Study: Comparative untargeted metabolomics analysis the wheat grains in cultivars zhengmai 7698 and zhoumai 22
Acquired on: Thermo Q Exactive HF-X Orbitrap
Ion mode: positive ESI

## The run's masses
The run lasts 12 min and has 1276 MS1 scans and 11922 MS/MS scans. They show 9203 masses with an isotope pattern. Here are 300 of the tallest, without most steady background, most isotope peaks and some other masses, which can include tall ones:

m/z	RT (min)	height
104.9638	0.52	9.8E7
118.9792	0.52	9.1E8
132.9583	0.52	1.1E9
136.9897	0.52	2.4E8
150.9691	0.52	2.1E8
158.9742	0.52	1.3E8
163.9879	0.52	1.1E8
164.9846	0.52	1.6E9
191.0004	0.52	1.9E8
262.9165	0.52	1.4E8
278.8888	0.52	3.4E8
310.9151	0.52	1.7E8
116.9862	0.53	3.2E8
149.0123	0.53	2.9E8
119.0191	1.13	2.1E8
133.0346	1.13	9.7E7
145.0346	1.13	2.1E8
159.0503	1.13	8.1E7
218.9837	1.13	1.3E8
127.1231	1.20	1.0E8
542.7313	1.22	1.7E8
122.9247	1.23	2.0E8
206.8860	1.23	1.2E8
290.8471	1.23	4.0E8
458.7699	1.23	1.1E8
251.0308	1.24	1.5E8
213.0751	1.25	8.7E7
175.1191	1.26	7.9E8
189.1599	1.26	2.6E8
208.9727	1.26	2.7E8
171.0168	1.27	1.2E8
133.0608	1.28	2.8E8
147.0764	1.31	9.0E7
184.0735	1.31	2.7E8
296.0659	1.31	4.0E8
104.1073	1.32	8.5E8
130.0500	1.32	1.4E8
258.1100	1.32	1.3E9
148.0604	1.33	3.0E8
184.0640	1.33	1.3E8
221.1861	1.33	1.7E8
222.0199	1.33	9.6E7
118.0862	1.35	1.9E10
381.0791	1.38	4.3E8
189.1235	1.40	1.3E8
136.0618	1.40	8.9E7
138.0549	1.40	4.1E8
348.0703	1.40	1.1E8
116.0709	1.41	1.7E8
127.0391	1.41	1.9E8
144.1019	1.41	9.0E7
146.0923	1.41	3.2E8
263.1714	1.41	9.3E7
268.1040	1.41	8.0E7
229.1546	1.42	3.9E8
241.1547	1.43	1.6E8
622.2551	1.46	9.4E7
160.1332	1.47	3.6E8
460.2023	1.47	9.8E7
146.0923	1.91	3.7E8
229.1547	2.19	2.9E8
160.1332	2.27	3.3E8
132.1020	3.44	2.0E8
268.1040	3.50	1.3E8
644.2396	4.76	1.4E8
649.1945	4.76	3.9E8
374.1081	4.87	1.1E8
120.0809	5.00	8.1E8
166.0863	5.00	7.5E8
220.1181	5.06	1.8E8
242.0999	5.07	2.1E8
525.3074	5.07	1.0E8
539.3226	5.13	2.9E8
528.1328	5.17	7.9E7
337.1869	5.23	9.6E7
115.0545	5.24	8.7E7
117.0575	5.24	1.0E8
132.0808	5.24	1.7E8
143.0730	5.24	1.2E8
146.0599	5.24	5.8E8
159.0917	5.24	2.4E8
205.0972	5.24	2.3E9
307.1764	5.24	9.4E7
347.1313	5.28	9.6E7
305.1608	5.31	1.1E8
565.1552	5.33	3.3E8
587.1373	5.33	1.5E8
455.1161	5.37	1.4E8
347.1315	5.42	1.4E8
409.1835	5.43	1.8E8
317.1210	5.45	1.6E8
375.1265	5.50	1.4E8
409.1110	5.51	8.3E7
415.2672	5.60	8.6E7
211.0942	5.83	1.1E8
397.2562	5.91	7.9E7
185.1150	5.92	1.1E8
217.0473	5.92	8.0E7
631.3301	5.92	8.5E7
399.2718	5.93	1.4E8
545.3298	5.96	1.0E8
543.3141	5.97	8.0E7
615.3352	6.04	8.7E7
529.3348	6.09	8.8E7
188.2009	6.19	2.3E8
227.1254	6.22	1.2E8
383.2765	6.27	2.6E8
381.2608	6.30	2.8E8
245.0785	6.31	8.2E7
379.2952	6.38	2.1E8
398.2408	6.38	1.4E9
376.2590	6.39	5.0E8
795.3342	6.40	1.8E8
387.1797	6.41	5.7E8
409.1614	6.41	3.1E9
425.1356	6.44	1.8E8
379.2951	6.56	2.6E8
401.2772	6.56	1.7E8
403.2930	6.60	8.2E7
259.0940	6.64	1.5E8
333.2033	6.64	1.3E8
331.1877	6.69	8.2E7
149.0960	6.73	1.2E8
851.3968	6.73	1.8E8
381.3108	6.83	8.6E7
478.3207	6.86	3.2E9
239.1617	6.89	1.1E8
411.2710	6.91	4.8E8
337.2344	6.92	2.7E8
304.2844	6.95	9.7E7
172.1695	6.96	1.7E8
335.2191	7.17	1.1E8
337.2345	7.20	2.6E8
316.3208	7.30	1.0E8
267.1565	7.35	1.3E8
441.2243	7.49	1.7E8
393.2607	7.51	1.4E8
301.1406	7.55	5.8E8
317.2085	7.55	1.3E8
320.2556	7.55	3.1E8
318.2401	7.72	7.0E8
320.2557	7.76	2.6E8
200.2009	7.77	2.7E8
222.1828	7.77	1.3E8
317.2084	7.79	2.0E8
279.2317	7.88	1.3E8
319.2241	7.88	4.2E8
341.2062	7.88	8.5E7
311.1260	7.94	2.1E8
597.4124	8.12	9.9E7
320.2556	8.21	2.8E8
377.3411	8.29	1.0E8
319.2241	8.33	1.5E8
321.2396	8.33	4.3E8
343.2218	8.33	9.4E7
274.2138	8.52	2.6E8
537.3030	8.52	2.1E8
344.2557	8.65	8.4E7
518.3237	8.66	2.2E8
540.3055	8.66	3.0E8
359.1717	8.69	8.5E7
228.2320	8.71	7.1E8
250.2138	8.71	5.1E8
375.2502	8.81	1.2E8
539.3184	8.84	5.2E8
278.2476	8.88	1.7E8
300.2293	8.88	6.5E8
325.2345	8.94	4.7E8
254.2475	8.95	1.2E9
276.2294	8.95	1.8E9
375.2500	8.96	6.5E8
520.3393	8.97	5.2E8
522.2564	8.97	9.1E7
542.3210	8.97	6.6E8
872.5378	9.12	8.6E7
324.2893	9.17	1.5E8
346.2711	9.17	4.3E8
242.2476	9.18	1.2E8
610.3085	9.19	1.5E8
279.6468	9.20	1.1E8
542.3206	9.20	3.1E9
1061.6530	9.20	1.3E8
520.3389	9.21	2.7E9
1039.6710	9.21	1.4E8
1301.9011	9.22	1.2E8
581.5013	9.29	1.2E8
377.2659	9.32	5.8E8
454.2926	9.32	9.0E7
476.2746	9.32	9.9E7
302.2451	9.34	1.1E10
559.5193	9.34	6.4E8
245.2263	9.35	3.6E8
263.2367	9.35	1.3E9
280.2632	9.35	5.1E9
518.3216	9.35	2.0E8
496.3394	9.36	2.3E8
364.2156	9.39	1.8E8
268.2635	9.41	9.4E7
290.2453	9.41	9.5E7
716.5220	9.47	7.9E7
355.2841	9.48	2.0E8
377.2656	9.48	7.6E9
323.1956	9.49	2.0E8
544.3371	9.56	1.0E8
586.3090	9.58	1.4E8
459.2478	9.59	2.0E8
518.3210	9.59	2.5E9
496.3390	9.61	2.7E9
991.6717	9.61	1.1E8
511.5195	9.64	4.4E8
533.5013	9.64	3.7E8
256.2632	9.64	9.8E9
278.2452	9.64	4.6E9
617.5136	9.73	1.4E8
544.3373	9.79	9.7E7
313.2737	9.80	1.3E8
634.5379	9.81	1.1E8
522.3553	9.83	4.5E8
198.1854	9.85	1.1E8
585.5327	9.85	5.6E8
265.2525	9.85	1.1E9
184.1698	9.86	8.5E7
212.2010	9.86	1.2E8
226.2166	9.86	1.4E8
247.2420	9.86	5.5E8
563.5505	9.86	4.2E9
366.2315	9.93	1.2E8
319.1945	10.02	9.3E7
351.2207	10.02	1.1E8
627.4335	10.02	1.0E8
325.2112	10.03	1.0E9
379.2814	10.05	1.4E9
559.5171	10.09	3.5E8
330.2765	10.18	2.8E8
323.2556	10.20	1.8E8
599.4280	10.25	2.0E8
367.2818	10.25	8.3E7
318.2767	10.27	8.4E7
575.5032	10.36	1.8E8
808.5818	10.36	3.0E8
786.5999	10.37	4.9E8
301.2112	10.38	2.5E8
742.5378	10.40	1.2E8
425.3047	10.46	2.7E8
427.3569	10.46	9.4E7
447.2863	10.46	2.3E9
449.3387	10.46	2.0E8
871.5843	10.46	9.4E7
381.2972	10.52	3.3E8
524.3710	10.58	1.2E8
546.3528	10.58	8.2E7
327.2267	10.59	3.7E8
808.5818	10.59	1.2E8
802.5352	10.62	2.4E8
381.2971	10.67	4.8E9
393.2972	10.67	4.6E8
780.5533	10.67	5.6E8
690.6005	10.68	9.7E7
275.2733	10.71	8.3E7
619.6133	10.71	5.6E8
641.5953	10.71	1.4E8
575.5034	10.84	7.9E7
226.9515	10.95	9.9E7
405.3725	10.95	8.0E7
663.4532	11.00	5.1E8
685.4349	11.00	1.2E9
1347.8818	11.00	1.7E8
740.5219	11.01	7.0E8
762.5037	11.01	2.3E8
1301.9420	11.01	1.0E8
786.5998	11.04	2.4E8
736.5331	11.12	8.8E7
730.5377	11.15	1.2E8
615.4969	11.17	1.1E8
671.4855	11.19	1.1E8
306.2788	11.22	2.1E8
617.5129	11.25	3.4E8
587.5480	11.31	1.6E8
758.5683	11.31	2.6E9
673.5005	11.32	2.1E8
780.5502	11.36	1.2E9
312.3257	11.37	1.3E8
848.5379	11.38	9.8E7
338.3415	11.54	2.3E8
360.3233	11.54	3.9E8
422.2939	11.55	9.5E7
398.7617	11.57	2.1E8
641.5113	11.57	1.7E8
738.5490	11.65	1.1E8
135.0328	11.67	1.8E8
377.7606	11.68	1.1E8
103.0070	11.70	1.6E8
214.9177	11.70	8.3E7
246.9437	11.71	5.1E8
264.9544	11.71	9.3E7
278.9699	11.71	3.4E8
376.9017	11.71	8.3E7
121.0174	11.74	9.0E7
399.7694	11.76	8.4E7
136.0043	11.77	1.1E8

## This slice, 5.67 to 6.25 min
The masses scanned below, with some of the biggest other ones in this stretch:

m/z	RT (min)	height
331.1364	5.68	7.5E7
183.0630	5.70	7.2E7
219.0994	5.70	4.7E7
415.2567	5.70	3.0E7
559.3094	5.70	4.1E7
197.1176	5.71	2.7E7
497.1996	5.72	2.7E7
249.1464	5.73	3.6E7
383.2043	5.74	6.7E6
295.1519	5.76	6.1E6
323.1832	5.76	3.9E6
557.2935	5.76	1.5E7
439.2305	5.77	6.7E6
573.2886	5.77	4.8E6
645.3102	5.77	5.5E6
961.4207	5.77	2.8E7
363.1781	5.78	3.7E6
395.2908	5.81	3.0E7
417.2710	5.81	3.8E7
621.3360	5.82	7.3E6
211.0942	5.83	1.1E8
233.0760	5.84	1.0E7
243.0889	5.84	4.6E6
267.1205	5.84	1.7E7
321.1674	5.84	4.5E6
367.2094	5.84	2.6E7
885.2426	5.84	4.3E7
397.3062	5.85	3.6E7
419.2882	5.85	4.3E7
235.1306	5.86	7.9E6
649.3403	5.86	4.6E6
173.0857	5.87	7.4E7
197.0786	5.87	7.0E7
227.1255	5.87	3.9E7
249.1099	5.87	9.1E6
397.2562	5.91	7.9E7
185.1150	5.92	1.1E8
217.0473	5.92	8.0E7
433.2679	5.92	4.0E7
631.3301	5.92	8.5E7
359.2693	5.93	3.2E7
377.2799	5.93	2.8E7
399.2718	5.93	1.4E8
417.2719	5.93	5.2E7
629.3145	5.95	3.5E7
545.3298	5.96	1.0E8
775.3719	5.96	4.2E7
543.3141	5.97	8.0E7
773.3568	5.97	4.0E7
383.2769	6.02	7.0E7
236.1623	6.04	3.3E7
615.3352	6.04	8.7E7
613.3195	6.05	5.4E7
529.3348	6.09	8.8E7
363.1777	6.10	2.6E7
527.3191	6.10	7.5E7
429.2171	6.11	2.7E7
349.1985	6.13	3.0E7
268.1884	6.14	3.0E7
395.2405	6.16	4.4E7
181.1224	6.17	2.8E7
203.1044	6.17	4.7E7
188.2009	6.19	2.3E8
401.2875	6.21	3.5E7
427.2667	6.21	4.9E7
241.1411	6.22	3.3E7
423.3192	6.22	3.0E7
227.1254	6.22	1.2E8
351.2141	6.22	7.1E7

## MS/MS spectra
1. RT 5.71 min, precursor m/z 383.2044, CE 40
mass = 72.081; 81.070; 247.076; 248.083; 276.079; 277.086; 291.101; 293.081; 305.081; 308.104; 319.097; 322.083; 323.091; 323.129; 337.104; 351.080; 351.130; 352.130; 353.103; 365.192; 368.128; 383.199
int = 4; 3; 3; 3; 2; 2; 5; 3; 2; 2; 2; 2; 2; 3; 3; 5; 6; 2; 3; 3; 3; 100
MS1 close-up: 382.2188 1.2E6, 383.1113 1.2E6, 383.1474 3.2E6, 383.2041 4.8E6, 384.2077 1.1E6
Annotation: Low-mass fragments fit 81.070 C6H9+, 72.081 C4H10N+. The spectrum may be mixed.

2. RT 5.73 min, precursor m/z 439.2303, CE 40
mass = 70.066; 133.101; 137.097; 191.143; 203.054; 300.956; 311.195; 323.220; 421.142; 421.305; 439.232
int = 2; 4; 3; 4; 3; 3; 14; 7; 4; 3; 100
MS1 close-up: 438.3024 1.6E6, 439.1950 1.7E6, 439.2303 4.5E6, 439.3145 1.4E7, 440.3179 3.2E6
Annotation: Low-mass fragments fit 137.097 C9H13O+, 133.101 C10H13+, 70.066 C4H8N+. The spectrum may be mixed.

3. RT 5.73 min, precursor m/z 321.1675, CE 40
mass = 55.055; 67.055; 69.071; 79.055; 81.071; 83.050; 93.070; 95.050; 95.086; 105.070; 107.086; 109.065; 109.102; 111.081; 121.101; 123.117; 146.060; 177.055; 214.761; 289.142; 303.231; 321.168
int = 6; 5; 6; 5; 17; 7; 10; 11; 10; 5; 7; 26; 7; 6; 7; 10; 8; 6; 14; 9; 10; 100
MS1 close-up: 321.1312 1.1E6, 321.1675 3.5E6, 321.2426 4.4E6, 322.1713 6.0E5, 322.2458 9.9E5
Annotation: Likely formula C16H26O5 ([M+Na]+, ion C16H26NaO5+). Estimated probability 0.92.
Assigned peaks: 55.055: C4H7+; 67.055: C5H7+; 69.071: C5H9+; 79.055: C6H7+; 81.071: C6H9+; 83.050: C5H7O+; 93.070: C7H9+; 95.050: C6H7O+; 95.086: C7H11+; 105.070: C8H9+; 107.086: C8H11+; 109.065: C7H9O+; 109.102: C8H13+; 111.081: C7H11O+; 121.101: C9H13+; 123.117: C9H15+ (C7H11NaO5 lost); 289.142: C15H22NaO4+ (CH4O lost); 321.168: C16H26NaO5+ (precursor)

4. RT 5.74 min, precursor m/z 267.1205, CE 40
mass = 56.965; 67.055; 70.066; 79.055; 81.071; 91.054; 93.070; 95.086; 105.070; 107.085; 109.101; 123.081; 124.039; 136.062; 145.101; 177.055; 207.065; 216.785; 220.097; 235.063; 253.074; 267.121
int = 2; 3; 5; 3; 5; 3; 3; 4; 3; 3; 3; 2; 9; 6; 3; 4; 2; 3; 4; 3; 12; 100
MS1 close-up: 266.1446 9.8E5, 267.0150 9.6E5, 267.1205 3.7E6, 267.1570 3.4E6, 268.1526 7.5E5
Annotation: Low-mass fragments fit 145.101 C11H13+, 123.081 C8H11O+, 109.101 C8H13+, 107.085 C8H11+, 105.070 C8H9+, 95.086 C7H11+, 93.070 C7H9+, 91.054 C7H7+, 81.071 C6H9+, 79.055 C6H7+, 70.066 C4H8N+, 67.055 C5H7+. The spectrum may be mixed.

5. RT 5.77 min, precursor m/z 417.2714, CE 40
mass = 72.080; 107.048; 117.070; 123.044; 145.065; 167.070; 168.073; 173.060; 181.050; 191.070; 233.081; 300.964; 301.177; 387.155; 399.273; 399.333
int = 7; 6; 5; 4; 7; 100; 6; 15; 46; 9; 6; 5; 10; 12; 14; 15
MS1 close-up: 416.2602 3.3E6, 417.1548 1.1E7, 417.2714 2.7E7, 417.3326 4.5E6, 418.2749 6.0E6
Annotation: Likely formula C22H38N2O4 ([M+Na]+, ion C22H38N2NaO4+). This ion alone may not settle the call. Estimated probability 0.83.
Assigned peaks: 107.048: C5H8NaO+; 117.070: C9H9+; 123.044: C7H7O2+; 145.065: C10H9O+; 167.070: C9H11O3+; 173.060: C11H9O2+; 181.050: C9H9O4+; 191.070: C11H11O3+; 301.177: C17H26NaO3+ (C5H12N2O lost)

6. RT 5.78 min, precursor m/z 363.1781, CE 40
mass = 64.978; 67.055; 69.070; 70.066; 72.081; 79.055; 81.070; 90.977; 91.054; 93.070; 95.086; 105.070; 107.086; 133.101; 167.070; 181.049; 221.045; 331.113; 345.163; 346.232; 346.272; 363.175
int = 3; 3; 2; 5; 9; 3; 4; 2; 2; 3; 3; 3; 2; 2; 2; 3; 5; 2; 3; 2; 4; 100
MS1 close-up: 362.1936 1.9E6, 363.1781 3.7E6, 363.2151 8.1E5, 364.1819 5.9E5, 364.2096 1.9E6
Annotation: Low-mass fragments fit 133.101 C10H13+, 107.086 C8H11+, 105.070 C8H9+, 95.086 C7H11+, 93.070 C7H9+, 91.054 C7H7+, 81.070 C6H9+, 79.055 C6H7+, 72.081 C4H10N+, 70.066 C4H8N+, 69.070 C5H9+, 67.055 C5H7+.

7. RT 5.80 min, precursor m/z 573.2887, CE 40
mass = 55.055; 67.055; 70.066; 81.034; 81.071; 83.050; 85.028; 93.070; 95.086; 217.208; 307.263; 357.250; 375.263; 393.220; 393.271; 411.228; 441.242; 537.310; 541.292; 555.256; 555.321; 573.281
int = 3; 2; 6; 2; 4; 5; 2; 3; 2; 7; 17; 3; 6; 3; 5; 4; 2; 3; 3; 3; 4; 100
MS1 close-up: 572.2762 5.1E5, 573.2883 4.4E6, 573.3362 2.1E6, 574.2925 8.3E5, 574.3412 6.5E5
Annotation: Low-mass fragments fit 95.086 C7H11+, 93.070 C7H9+, 85.028 C4H5O2+, 83.050 C5H7O+, 81.071 C6H9+, 81.034 C5H5O+, 70.066 C4H8N+, 67.055 C5H7+, 55.055 C4H7+.

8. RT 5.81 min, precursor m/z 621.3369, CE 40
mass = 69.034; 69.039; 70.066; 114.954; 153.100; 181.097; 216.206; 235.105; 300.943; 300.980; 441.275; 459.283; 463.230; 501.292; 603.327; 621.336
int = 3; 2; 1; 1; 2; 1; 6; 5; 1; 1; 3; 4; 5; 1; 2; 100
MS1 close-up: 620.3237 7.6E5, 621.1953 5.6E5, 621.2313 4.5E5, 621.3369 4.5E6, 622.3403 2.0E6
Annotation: Losses from the precursor: H2O to 603.327, C6H12O6 to 441.275. Low-mass fragments fit 70.066 C4H8N+, 69.034 C4H5O+.

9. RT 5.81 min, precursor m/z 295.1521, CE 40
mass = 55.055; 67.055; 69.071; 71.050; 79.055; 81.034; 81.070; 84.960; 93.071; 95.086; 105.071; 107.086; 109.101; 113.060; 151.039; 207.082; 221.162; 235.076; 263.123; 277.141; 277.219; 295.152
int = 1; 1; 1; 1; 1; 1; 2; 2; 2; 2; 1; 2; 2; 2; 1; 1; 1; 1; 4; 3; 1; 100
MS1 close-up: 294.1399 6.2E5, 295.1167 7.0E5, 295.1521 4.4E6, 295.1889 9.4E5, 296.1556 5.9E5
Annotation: Tentative composition C14H24NaO5+. This ion alone may not settle the call. Estimated probability 0.85.
Assigned peaks: 55.055: C4H7+; 67.055: C5H7+; 69.071: C5H9+; 71.050: C4H7O+; 79.055: C6H7+; 81.034: C5H5O+; 81.070: C6H9+; 93.071: C7H9+; 95.086: C7H11+; 105.071: C8H9+; 107.086: C8H11+ (C6H13NaO5 lost); 109.101: C8H13+ (C6H11NaO5 lost); 113.060: C6H9O2+ (C8H15NaO3 lost); 151.039: C8H7O3+; 295.152: C14H24NaO5+ (precursor)

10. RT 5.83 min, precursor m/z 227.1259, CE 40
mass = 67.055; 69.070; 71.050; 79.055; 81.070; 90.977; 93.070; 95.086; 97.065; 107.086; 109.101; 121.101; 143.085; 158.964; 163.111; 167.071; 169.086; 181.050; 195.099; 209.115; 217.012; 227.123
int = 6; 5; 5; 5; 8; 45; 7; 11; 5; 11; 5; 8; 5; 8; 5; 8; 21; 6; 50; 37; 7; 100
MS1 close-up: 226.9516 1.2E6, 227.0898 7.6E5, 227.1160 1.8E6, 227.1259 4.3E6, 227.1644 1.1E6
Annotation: Losses from the precursor: H2O to 209.115, CH4O to 195.099. Low-mass fragments fit 109.101 C8H13+, 97.065 C6H9O+, 71.050 C4H7O+, 69.070 C5H9+. The spectrum may be mixed.

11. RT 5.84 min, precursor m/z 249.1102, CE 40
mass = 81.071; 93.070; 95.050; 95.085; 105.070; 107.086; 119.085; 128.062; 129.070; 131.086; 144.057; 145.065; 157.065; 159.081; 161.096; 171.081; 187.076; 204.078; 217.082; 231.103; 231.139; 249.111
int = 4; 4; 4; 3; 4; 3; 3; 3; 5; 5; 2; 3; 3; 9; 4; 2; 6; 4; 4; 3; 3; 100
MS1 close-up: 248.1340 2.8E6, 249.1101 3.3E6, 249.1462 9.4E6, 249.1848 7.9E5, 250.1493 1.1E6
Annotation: Tentative composition C12H18NaO4+. This ion alone may not settle the call. Estimated probability 0.69. The spectrum may be mixed.
Assigned peaks: 81.071: C6H9+ (C6H9NaO4 lost); 93.070: C7H9+ (C5H9NaO4 lost); 95.050: C6H7O+ (C6H11NaO3 lost); 95.085: C7H11+ (C5H7NaO4 lost); 105.070: C8H9+ (C4H9NaO4 lost); 107.086: C8H11+ (C4H7NaO4 lost); 119.085: C9H11+ (C3H7NaO4 lost); 128.062: C10H8+•; 129.070: C10H9+; 131.086: C10H11+; 144.057: C10H8O+•; 145.065: C10H9O+; 157.065: C11H9O+; 159.081: C11H11O+; 161.096: C11H13O+; 171.081: C12H11O+; 249.111: C12H18NaO4+ (precursor)

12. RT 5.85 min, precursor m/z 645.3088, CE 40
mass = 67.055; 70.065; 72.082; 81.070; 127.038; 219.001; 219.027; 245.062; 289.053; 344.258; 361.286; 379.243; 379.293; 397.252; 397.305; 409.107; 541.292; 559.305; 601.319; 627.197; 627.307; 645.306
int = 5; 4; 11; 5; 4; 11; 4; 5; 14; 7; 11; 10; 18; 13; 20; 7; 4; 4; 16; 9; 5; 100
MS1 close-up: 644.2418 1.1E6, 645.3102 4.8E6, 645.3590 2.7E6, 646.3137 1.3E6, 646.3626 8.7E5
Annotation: Losses from the precursor: CO2 to 601.319. Low-mass fragments fit 81.070 C6H9+, 72.082 C4H10N+, 70.065 C4H8N+, 67.055 C5H7+.

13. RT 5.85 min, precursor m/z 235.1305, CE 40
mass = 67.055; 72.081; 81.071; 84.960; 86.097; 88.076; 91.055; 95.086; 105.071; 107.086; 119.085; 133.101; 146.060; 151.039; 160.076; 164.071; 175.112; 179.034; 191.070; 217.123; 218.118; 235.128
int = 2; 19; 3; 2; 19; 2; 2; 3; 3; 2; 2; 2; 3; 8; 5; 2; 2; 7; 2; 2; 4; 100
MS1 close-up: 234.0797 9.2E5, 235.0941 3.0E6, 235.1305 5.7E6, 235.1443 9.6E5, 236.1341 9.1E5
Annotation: Low-mass fragments fit 107.086 C8H11+, 95.086 C7H11+, 88.076 C4H10NO+, 86.097 C5H12N+, 81.071 C6H9+, 72.081 C4H10N+, 67.055 C5H7+. The spectrum may be mixed.

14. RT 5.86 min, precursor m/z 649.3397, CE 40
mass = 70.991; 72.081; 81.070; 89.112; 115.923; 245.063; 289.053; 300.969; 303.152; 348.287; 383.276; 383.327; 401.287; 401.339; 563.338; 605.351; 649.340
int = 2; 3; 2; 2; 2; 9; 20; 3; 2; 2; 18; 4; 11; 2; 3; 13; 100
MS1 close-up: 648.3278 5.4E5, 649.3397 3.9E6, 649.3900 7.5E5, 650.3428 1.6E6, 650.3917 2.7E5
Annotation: Losses from the precursor: CO2 to 605.351. Low-mass fragments fit 81.070 C6H9+, 72.081 C4H10N+.

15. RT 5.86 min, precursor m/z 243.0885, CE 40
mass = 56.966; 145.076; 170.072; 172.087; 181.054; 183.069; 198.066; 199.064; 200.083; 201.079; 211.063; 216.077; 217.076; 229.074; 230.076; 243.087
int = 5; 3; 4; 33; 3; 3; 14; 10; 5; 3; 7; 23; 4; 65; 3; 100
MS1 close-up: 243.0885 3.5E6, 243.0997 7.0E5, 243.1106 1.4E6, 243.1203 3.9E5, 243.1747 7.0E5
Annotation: Ion formula C12H11N4O2+; adduct and structure open. This scan alone may not settle the call. The spectrum may be mixed.

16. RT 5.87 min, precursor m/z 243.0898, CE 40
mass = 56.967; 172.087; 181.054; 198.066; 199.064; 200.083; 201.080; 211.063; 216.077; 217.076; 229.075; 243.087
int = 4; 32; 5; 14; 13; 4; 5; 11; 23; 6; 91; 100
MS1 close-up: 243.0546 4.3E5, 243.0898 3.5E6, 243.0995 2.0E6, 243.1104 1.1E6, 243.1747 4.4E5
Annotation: Not annotated. The spectrum may be mixed.

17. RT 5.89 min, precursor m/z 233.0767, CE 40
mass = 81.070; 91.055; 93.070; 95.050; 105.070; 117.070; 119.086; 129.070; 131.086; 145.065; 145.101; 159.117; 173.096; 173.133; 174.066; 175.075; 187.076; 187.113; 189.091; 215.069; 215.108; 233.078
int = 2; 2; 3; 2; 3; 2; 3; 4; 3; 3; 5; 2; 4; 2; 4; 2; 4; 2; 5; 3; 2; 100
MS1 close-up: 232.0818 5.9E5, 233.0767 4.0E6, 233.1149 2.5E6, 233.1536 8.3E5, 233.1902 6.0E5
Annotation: Low-mass fragments fit 131.086 C10H11+, 117.070 C9H9+, 105.070 C8H9+, 95.050 C6H7O+, 93.070 C7H9+, 91.055 C7H7+, 81.070 C6H9+. The spectrum may be mixed.

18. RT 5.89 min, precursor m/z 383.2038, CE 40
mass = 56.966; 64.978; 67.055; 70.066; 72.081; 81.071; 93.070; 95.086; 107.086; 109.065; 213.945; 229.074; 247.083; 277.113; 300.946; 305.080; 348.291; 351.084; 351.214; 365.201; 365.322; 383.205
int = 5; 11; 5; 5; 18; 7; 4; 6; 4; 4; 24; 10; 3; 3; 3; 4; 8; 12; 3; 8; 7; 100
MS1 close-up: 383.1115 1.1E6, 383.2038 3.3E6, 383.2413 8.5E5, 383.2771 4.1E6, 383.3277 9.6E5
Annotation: Low-mass fragments fit 109.065 C7H9O+, 107.086 C8H11+, 95.086 C7H11+, 93.070 C7H9+, 81.071 C6H9+, 72.081 C4H10N+, 70.066 C4H8N+, 67.055 C5H7+. The spectrum may be mixed.

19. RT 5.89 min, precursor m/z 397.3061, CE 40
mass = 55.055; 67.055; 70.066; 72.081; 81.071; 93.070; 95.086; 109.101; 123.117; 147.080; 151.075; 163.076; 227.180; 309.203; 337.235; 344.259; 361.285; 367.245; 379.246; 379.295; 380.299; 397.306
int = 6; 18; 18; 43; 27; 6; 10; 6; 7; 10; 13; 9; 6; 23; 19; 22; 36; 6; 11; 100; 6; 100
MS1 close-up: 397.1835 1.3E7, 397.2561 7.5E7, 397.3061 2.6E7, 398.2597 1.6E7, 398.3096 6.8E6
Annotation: Likely formula C22H40N2O4 ([M+H]+, ion C22H41N2O4+). Estimated probability 0.84. Likely class: Fatty Acyls. The spectrum may be mixed.
Assigned peaks: 55.055: C4H7+; 67.055: C5H7+; 70.066: C4H8N+; 72.081: C4H10N+; 81.071: C6H9+; 93.070: C7H9+; 95.086: C7H11+; 109.101: C8H13+; 123.117: C9H15+; 147.080: C10H11O+; 151.075: C9H11O2+; 163.076: C10H11O2+; 344.259: C22H34NO2+ (2 H2O + NH3 lost); 361.285: C22H37N2O2+ (2 H2O lost); 379.295: C22H39N2O3+ (H2O lost); 397.306: C22H41N2O4+ (precursor)
Structure candidates for C22H40N2O4 [M+H]+, most likely first: CCCCCC(O)C=CC1C(O)CC(=O)C1CCCCC(=O)NCCCCN (in silico): 13%; other: 87%

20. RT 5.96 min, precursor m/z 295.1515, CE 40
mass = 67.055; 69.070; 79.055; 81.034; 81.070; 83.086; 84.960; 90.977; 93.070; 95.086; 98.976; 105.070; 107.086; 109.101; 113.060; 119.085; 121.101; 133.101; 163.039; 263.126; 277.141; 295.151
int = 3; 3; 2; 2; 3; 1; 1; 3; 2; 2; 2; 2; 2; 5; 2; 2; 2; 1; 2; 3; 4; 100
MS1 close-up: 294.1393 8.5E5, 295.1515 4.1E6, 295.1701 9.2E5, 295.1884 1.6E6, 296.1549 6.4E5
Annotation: Ion formula C14H24NaO5+; adduct and structure open. This ion alone may not settle the call. Estimated probability 0.91.
Assigned peaks: 67.055: C5H7+; 69.070: C5H9+; 79.055: C6H7+; 81.034: C5H5O+; 81.070: C6H9+; 83.086: C6H11+; 93.070: C7H9+; 95.086: C7H11+; 105.070: C8H9+; 107.086: C8H11+ (C6H13NaO5 lost); 109.101: C8H13+ (C6H11NaO5 lost); 113.060: C6H9O2+ (C8H15NaO3 lost); 119.085: C9H11+; 121.101: C9H13+ (C5H11NaO5 lost); 133.101: C10H13+; 263.126: C13H20NaO4+ (CH4O lost); 295.151: C14H24NaO5+ (precursor)

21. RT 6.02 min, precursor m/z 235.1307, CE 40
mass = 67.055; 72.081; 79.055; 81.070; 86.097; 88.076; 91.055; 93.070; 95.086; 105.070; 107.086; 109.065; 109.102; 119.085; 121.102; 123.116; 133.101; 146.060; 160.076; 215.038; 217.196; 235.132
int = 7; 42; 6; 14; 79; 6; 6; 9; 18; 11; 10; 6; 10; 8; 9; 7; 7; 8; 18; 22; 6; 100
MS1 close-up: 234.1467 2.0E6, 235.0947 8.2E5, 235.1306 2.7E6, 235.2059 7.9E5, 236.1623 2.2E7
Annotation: Low-mass fragments fit 121.102 C9H13+, 119.085 C9H11+, 109.102 C8H13+, 109.065 C7H9O+, 107.086 C8H11+, 95.086 C7H11+, 93.070 C7H9+, 88.076 C4H10NO+, 86.097 C5H12N+, 81.070 C6H9+, 79.055 C6H7+, 72.081 C4H10N+, 67.055 C5H7+. The spectrum may be mixed.

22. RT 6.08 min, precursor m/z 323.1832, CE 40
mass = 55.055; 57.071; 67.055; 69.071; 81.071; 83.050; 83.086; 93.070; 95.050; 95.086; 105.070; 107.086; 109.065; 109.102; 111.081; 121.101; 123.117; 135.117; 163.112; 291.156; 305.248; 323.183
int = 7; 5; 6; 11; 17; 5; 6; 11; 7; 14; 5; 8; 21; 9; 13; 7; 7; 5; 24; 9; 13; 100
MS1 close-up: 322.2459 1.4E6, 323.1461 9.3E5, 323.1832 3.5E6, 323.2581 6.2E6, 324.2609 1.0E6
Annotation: Tentative composition C16H28NaO5+. This ion alone may not settle the call. Estimated probability 0.74. The spectrum may be mixed.
Assigned peaks: 55.055: C4H7+; 57.071: C4H9+; 67.055: C5H7+; 69.071: C5H9+; 81.071: C6H9+; 83.050: C5H7O+; 83.086: C6H11+; 93.070: C7H9+; 95.050: C6H7O+; 95.086: C7H11+; 105.070: C8H9+; 107.086: C8H11+; 109.065: C7H9O+; 109.102: C8H13+; 111.081: C7H11O+; 121.101: C9H13+; 123.117: C9H15+; 135.117: C10H15+ (C6H13NaO5 lost); 163.112: C11H15O+; 323.183: C16H28NaO5+ (precursor)

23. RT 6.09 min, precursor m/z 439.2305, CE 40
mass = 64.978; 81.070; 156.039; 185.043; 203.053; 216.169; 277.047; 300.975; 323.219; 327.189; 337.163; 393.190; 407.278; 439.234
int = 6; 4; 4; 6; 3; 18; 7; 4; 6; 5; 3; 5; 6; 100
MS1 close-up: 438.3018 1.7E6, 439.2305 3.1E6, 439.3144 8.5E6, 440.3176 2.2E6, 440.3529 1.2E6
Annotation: Low-mass fragments fit 81.070 C6H9+. The spectrum may be mixed.

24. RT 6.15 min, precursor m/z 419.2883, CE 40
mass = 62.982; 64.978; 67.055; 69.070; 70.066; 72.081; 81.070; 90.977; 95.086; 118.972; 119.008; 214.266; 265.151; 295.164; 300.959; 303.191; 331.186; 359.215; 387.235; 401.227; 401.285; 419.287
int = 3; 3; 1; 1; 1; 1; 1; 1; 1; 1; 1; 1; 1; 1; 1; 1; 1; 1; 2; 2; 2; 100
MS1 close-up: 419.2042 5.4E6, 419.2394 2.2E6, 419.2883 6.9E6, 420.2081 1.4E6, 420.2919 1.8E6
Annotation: This mass peaks at the same time as that of scan 19, and together they fit one molecule, C22H40N2O4, as [M+H]+ there and [M+Na]+ here. The ion is then C22H40N2NaO4+.

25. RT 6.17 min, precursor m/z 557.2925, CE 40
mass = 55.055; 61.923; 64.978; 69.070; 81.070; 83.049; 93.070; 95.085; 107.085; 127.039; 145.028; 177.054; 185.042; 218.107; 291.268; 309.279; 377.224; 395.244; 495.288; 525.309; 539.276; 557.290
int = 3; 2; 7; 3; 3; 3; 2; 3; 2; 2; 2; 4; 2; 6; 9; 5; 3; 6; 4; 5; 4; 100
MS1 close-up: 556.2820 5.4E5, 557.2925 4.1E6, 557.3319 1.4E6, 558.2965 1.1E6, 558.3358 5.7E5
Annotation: Low-mass fragments fit 107.085 C8H11+, 95.085 C7H11+, 93.070 C7H9+, 81.070 C6H9+, 69.070 C5H9+, 55.055 C4H7+.

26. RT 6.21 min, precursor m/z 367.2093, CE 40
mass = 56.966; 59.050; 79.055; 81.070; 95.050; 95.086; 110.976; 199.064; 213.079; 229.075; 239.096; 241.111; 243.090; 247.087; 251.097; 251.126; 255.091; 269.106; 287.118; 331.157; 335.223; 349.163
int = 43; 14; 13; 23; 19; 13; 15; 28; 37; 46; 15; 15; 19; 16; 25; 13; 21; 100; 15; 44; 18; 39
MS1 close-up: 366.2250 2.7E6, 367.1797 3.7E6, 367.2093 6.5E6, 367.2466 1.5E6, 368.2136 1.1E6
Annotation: Low-mass fragments fit 95.086 C7H11+, 95.050 C6H7O+, 81.070 C6H9+, 79.055 C6H7+, 59.050 C3H7O+. The spectrum may be mixed.

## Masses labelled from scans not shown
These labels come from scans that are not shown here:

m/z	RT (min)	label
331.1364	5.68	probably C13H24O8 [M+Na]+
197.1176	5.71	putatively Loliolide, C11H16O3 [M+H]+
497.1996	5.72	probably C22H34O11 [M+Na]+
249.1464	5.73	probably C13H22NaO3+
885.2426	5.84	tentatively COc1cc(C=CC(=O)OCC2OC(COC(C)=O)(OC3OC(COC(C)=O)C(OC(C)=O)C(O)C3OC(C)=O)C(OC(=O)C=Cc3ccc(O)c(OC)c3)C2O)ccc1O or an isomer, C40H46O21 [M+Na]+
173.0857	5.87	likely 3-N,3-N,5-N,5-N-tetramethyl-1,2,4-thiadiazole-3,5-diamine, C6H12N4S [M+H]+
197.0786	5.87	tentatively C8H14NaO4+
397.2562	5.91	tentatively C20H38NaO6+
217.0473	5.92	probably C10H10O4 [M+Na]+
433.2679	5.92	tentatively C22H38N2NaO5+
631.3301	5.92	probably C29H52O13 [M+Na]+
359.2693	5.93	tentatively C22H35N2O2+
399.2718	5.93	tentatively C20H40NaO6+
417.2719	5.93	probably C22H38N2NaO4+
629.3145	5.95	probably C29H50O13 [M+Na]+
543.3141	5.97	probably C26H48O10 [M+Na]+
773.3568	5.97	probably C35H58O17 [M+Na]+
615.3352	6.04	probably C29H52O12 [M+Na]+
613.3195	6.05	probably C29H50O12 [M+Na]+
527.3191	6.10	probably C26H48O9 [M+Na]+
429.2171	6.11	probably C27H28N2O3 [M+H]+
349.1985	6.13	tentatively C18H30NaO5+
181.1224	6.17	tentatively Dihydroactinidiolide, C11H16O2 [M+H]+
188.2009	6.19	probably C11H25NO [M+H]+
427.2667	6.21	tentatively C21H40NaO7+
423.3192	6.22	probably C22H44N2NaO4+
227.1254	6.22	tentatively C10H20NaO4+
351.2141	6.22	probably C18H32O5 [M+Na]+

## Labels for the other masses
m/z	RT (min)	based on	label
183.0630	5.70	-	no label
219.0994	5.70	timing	probably [M+Na]+ of the molecule that gives 197.1176 (putatively Loliolide)
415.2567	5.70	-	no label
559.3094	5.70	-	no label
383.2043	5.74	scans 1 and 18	no label
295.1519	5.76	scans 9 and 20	tentatively C14H24NaO5+
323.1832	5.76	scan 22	tentatively C16H28NaO5+ (the spectrum may be mixed)
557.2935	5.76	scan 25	no label
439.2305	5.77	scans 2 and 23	no label
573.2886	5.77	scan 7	no label
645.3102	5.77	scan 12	no label
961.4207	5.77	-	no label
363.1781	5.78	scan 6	no label
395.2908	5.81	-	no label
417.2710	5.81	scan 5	probably C22H38N2O4 [M+Na]+
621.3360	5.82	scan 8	no label
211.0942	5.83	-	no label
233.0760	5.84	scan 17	no label
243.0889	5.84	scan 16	no label
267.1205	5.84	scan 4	no label
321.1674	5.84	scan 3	probably C16H26O5 [M+Na]+
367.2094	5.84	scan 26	no label
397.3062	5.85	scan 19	probably C22H40N2O4 [M+H]+ (the spectrum may be mixed)
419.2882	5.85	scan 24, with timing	probably [M+Na]+ of the molecule that gives 397.3062 (C22H40N2O4)
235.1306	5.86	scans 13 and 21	no label
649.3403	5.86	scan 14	no label
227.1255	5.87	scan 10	no label
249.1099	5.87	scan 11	tentatively C12H18NaO4+ (the spectrum may be mixed)
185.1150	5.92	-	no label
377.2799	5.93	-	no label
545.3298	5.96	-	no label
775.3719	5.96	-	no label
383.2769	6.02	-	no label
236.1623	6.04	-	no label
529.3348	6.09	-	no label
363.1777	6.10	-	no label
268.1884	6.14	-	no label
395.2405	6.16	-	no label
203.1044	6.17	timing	probably [M+Na]+ of the molecule that gives 181.1224 (tentatively Dihydroactinidiolide)
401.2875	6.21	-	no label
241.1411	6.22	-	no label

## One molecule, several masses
- At 5.71 min, 2 masses probably come from one molecule, putatively Loliolide (C11H16O3): 197.1176 [M+H]+ and 219.0994 [M+Na]+.
- At 5.85 min, 2 masses probably come from one molecule, C22H40N2O4: 397.3062 [M+H]+ and 419.2882 [M+Na]+.
- At 6.17 min, 2 masses probably come from one molecule, tentatively Dihydroactinidiolide (C11H16O2): 181.1224 [M+H]+ and 203.1044 [M+Na]+.